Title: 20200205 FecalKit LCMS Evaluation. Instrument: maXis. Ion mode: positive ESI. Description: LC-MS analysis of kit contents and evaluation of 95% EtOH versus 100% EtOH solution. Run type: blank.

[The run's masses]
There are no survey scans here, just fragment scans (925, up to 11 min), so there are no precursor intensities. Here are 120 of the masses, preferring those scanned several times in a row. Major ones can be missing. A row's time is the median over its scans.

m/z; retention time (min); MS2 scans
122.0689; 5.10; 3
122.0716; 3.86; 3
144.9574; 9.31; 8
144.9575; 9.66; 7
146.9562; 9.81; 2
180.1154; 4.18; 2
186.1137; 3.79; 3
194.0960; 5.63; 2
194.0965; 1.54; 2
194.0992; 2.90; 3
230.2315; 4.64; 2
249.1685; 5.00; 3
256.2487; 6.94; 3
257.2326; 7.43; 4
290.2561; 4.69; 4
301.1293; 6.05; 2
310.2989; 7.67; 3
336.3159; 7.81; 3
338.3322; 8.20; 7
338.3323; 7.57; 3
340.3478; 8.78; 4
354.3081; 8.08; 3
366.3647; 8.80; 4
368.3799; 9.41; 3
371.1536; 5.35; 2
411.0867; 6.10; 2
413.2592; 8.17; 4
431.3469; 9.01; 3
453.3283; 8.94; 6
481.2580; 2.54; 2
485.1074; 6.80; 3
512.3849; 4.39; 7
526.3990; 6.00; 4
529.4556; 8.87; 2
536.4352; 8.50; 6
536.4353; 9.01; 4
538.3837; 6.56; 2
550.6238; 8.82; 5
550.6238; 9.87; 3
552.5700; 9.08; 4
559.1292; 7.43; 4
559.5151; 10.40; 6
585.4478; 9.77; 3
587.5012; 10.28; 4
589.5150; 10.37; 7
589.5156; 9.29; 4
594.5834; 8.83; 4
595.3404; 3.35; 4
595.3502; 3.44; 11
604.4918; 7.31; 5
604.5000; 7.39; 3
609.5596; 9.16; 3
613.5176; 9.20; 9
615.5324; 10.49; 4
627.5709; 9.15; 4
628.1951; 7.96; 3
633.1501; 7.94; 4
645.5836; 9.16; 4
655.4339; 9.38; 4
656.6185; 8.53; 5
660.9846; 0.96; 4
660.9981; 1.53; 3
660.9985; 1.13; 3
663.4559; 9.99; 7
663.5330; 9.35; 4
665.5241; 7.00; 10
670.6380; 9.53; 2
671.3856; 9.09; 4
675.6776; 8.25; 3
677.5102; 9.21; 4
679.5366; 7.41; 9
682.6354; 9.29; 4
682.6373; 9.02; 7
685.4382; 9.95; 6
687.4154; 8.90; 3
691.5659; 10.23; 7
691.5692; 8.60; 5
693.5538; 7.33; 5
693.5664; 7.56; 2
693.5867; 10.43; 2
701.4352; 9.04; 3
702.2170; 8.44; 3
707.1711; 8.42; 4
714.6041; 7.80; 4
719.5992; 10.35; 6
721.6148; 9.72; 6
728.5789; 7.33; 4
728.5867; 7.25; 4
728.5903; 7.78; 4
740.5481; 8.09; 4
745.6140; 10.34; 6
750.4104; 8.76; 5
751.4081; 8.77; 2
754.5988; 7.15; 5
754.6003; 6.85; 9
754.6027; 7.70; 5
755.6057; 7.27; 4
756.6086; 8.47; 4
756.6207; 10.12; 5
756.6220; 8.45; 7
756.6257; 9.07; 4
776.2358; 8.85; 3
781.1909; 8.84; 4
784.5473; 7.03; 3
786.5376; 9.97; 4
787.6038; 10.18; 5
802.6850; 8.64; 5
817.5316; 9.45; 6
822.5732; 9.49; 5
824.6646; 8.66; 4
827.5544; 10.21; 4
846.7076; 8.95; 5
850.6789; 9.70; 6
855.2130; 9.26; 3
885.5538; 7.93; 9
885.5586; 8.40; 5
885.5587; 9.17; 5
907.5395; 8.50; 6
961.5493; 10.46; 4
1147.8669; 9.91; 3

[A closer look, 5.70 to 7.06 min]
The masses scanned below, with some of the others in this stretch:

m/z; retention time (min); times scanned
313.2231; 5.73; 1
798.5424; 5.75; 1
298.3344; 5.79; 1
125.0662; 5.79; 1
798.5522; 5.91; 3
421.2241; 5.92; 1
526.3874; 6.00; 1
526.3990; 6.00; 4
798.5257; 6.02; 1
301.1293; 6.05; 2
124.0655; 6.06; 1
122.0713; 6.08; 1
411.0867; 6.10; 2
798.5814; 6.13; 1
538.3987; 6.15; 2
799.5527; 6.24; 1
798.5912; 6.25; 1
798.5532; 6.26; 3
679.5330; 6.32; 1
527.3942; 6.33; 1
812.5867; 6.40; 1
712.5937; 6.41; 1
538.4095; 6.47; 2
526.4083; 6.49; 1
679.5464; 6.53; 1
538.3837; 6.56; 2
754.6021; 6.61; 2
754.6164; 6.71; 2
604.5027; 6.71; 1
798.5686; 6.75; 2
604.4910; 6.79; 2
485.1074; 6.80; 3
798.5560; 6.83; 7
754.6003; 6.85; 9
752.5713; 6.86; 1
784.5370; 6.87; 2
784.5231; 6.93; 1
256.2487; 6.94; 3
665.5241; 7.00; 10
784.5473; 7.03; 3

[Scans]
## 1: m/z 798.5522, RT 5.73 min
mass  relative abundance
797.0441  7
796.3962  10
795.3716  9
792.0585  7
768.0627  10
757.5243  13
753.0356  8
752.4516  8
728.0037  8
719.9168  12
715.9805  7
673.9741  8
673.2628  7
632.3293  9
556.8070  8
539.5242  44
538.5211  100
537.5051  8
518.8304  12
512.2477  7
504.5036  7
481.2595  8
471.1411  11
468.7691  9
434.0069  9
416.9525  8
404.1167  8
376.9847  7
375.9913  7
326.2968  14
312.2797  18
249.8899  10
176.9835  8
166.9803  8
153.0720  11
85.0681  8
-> Ion formula probably C40H81NO12P+. Likely class: Sphingolipids.
Annotated peaks:
312.2797 C23H36+•
537.5051 C38H65O+
538.5211 C34H68NO3+
757.5243 C38H78O12P+ (C2H3N lost)

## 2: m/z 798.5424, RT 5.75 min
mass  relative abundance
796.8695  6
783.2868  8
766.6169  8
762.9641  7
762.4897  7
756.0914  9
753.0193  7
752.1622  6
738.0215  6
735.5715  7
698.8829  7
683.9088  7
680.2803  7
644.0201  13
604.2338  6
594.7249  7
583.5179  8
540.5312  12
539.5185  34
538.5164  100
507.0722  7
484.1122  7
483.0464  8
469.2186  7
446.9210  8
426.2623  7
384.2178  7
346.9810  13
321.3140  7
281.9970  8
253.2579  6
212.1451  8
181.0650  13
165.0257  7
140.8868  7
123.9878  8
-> A weak lead: SHexCer 34:0;O3, C40H79NO12S, [M+H]+.
Annotated peaks:
123.9878 CH2NO6+
181.0650 C13H9O+
321.3140 C22H41O+
384.2178 C23H30NO4+
426.2623 C26H36NO4+
538.5164 C34H68NO3+

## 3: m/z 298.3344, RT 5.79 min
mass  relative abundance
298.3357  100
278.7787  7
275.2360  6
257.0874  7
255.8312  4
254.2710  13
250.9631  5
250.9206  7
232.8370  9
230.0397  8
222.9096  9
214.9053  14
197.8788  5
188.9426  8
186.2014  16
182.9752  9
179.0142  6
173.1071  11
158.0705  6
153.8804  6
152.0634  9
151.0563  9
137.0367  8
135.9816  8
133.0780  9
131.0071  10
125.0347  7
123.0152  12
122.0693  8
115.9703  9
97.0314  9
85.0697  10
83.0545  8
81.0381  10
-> No annotation.

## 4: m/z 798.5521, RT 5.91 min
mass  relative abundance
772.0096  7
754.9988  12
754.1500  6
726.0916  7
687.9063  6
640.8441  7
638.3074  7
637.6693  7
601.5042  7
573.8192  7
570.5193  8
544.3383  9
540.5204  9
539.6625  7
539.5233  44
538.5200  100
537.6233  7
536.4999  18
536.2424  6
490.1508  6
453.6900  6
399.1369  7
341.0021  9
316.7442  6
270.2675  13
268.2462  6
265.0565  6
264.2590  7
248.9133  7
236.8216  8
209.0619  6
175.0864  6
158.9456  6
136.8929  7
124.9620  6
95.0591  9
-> A weak lead: PI-Cer 34:0;O3, C40H80NO12P, [M+H]+.
Annotated peaks:
265.0565 C9H13O9+
538.5200 C34H68NO3+
601.5042 C35H69O7+

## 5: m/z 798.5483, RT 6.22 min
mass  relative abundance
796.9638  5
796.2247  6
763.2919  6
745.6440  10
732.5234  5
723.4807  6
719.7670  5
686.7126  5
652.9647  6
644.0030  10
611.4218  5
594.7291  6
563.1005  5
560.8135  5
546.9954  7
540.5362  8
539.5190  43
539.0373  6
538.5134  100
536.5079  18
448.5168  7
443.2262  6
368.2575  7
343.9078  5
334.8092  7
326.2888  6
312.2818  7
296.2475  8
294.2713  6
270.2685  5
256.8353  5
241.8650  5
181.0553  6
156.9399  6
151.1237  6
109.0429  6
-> Likely the lipid PI-Cer 34:0;O3 (C40H80NO12P, [M+H]+). A better scan would help confirm this.
Annotated peaks:
540.5362 C34H70NO3+
723.4807 C37H72O11P+ (C3H9NO lost)

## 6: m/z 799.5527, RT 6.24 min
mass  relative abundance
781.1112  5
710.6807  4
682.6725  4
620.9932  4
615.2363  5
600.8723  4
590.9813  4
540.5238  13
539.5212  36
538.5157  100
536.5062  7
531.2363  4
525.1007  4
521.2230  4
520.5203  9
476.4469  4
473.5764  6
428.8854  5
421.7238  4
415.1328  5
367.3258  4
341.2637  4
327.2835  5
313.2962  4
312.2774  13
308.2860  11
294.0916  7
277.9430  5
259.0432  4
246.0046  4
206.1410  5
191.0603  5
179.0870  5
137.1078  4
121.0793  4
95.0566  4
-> Ion formula probably C40H81NO12P+. What was isolated is the M+1 isotope of that ion.

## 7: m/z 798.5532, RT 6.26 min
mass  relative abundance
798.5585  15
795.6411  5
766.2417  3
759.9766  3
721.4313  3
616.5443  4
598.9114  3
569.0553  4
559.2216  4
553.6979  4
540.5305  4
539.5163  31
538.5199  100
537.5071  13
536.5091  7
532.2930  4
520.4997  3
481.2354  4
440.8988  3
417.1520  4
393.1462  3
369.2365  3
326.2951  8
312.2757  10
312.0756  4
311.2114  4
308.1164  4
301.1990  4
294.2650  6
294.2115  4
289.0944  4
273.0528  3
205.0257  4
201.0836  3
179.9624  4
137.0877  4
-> Likely the lipid PI-Cer 34:0;O3 (C40H80NO12P, [M+H]+).
Annotated peaks:
538.5199 C34H68NO3+
539.5163 C38H67O+
616.5443 C36H75NO4P+
798.5585 C40H81NO12P+ (precursor)

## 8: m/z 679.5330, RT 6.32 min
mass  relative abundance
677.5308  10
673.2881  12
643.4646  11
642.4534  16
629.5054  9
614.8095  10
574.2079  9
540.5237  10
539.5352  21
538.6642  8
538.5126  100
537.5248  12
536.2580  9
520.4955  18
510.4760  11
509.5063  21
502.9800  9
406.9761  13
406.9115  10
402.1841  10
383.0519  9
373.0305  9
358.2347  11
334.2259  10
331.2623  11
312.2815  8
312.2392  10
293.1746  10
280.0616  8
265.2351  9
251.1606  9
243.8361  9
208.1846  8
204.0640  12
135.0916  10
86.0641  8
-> Neutral losses: C2H8NO4P to 538.5126. By mass alone: 135.0916 C8H11N2+.

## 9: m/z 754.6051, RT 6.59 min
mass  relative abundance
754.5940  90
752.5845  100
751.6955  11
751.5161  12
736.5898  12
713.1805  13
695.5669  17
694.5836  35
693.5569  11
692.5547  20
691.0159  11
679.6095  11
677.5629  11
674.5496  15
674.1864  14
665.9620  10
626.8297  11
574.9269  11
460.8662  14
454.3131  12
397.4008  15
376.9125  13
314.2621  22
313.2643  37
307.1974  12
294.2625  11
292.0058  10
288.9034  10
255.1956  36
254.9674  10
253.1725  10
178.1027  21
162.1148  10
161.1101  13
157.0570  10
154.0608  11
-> Neutral losses: H2O to 736.5898. By mass alone: 154.0608 C6H8N3O2+.

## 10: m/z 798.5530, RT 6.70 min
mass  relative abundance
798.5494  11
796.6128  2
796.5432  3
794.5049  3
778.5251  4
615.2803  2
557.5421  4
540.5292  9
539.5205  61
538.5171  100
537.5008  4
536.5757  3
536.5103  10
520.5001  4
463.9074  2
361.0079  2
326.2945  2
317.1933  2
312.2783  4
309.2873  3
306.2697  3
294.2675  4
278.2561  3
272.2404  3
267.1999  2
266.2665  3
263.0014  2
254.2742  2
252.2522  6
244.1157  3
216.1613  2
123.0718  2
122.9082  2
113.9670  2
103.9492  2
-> Likely the lipid PI-Cer 34:0;O3 (C40H80NO12P, [M+H]+).
Annotated peaks:
538.5171 C34H68NO3+
539.5205 C38H67O+

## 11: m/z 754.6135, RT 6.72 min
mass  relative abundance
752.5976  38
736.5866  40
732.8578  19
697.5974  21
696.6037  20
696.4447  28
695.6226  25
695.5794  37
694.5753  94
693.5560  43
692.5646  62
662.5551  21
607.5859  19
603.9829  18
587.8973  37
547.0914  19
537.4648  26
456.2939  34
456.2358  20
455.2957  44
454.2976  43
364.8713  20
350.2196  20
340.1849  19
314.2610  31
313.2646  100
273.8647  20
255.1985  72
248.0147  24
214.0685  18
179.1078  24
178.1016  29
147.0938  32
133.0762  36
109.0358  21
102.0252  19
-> By mass alone: 133.0762 C8H9N2+.

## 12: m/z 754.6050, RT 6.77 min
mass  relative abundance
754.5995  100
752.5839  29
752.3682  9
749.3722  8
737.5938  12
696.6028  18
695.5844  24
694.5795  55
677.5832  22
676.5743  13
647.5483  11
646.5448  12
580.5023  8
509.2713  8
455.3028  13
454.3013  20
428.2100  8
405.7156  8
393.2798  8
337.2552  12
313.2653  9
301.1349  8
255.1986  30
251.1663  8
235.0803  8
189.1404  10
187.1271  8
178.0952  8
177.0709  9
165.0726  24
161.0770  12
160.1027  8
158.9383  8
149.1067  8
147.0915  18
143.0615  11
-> Neutral losses: C2H4O2 to 694.5795. By mass alone: 149.1067 C9H13N2+, 147.0915 C9H11N2+.

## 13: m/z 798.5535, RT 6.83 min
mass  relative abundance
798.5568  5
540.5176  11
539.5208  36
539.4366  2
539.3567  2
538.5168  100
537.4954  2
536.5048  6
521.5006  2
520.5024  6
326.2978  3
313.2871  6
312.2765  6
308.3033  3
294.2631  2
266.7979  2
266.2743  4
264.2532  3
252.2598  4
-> A weak lead: PI-Cer 34:0;O3, C40H80NO12P, [M+H]+.
Annotated peaks:
536.5048 C34H66NO3+
538.5168 C34H68NO3+
798.5568 C40H81NO12P+ (precursor)

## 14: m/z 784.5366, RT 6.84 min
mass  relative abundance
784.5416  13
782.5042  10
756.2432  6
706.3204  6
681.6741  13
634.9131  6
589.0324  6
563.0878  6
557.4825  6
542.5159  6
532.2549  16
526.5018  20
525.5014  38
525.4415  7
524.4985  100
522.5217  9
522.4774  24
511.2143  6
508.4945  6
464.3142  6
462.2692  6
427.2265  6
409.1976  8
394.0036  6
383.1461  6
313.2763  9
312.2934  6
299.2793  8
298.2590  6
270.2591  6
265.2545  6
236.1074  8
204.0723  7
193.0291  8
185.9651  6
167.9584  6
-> Ion formula probably C39H79NO12P+.

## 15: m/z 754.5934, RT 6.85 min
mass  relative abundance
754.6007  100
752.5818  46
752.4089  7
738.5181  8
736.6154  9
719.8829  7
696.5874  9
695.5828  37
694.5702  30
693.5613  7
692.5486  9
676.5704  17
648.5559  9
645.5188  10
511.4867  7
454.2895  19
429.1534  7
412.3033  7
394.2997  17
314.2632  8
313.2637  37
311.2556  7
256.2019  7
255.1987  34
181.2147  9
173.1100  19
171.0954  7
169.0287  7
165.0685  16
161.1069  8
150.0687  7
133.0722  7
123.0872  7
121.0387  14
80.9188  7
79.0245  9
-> Neutral losses: C2H4O2 to 694.5702. By mass alone: 161.1069 C10H13N2+.

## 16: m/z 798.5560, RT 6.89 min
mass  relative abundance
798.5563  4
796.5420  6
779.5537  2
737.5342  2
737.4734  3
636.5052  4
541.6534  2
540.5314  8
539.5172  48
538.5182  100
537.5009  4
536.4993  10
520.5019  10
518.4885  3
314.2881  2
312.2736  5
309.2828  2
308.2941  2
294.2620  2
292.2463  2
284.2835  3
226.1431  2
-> Likely the lipid PI-Cer 34:0;O3 (C40H80NO12P, [M+H]+).
Annotated peaks:
538.5182 C34H68NO3+
539.5172 C38H67O+
798.5563 C40H81NO12P+ (precursor)

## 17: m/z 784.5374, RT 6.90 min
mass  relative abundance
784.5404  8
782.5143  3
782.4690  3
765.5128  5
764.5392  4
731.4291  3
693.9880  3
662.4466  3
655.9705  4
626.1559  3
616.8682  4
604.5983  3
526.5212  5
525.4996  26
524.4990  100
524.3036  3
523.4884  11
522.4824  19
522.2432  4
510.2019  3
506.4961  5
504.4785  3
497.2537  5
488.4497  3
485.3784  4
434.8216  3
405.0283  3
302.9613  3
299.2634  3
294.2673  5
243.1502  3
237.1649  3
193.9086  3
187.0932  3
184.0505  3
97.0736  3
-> Ion formula probably C39H79NO12P+.

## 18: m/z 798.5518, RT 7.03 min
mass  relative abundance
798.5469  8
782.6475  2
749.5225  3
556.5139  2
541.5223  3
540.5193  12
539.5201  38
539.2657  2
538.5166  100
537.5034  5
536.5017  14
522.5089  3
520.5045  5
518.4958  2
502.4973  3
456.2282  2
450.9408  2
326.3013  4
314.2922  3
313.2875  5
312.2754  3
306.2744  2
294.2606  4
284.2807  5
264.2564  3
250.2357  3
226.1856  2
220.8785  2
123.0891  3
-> Likely the lipid PI-Cer 34:0;O3 (C40H80NO12P, [M+H]+).
Annotated peaks:
313.2875 C23H37+
536.5017 C34H66NO3+
538.5166 C34H68NO3+
798.5469 C40H81NO12P+ (precursor)

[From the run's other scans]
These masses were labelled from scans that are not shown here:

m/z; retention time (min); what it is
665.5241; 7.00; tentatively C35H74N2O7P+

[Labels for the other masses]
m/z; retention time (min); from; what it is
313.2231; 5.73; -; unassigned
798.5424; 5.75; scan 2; tentatively SHexCer 34:0;O3, C40H79NO12S [M+H]+
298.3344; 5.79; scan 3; unassigned
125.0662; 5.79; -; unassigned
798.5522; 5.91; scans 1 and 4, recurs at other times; tentatively PI-Cer 34:0;O3, C40H80NO12P [M+H]+ (perhaps background, or a peak's tail)
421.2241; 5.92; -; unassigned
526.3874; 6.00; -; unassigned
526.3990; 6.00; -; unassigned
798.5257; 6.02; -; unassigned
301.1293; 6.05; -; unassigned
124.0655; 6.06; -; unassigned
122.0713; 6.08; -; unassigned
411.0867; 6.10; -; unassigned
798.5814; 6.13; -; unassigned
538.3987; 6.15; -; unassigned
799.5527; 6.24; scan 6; perhaps an isotope peak of C40H81NO12P+
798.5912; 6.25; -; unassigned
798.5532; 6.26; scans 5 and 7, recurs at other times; likely PI-Cer 34:0;O3, C40H80NO12P [M+H]+ (perhaps background, or a peak's tail)
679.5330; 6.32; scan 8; unassigned
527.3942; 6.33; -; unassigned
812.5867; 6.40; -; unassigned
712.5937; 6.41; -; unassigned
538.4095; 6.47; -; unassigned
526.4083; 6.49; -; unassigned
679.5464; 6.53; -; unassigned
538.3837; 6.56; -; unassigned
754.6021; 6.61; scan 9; unassigned
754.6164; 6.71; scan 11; unassigned
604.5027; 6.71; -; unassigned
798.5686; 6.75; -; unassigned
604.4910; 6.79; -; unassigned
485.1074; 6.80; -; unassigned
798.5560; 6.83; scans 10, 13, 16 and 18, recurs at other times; likely PI-Cer 34:0;O3, C40H80NO12P [M+H]+ (perhaps background, or a peak's tail)
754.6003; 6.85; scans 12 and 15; unassigned
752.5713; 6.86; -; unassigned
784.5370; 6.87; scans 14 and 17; tentatively C39H79NO12P+
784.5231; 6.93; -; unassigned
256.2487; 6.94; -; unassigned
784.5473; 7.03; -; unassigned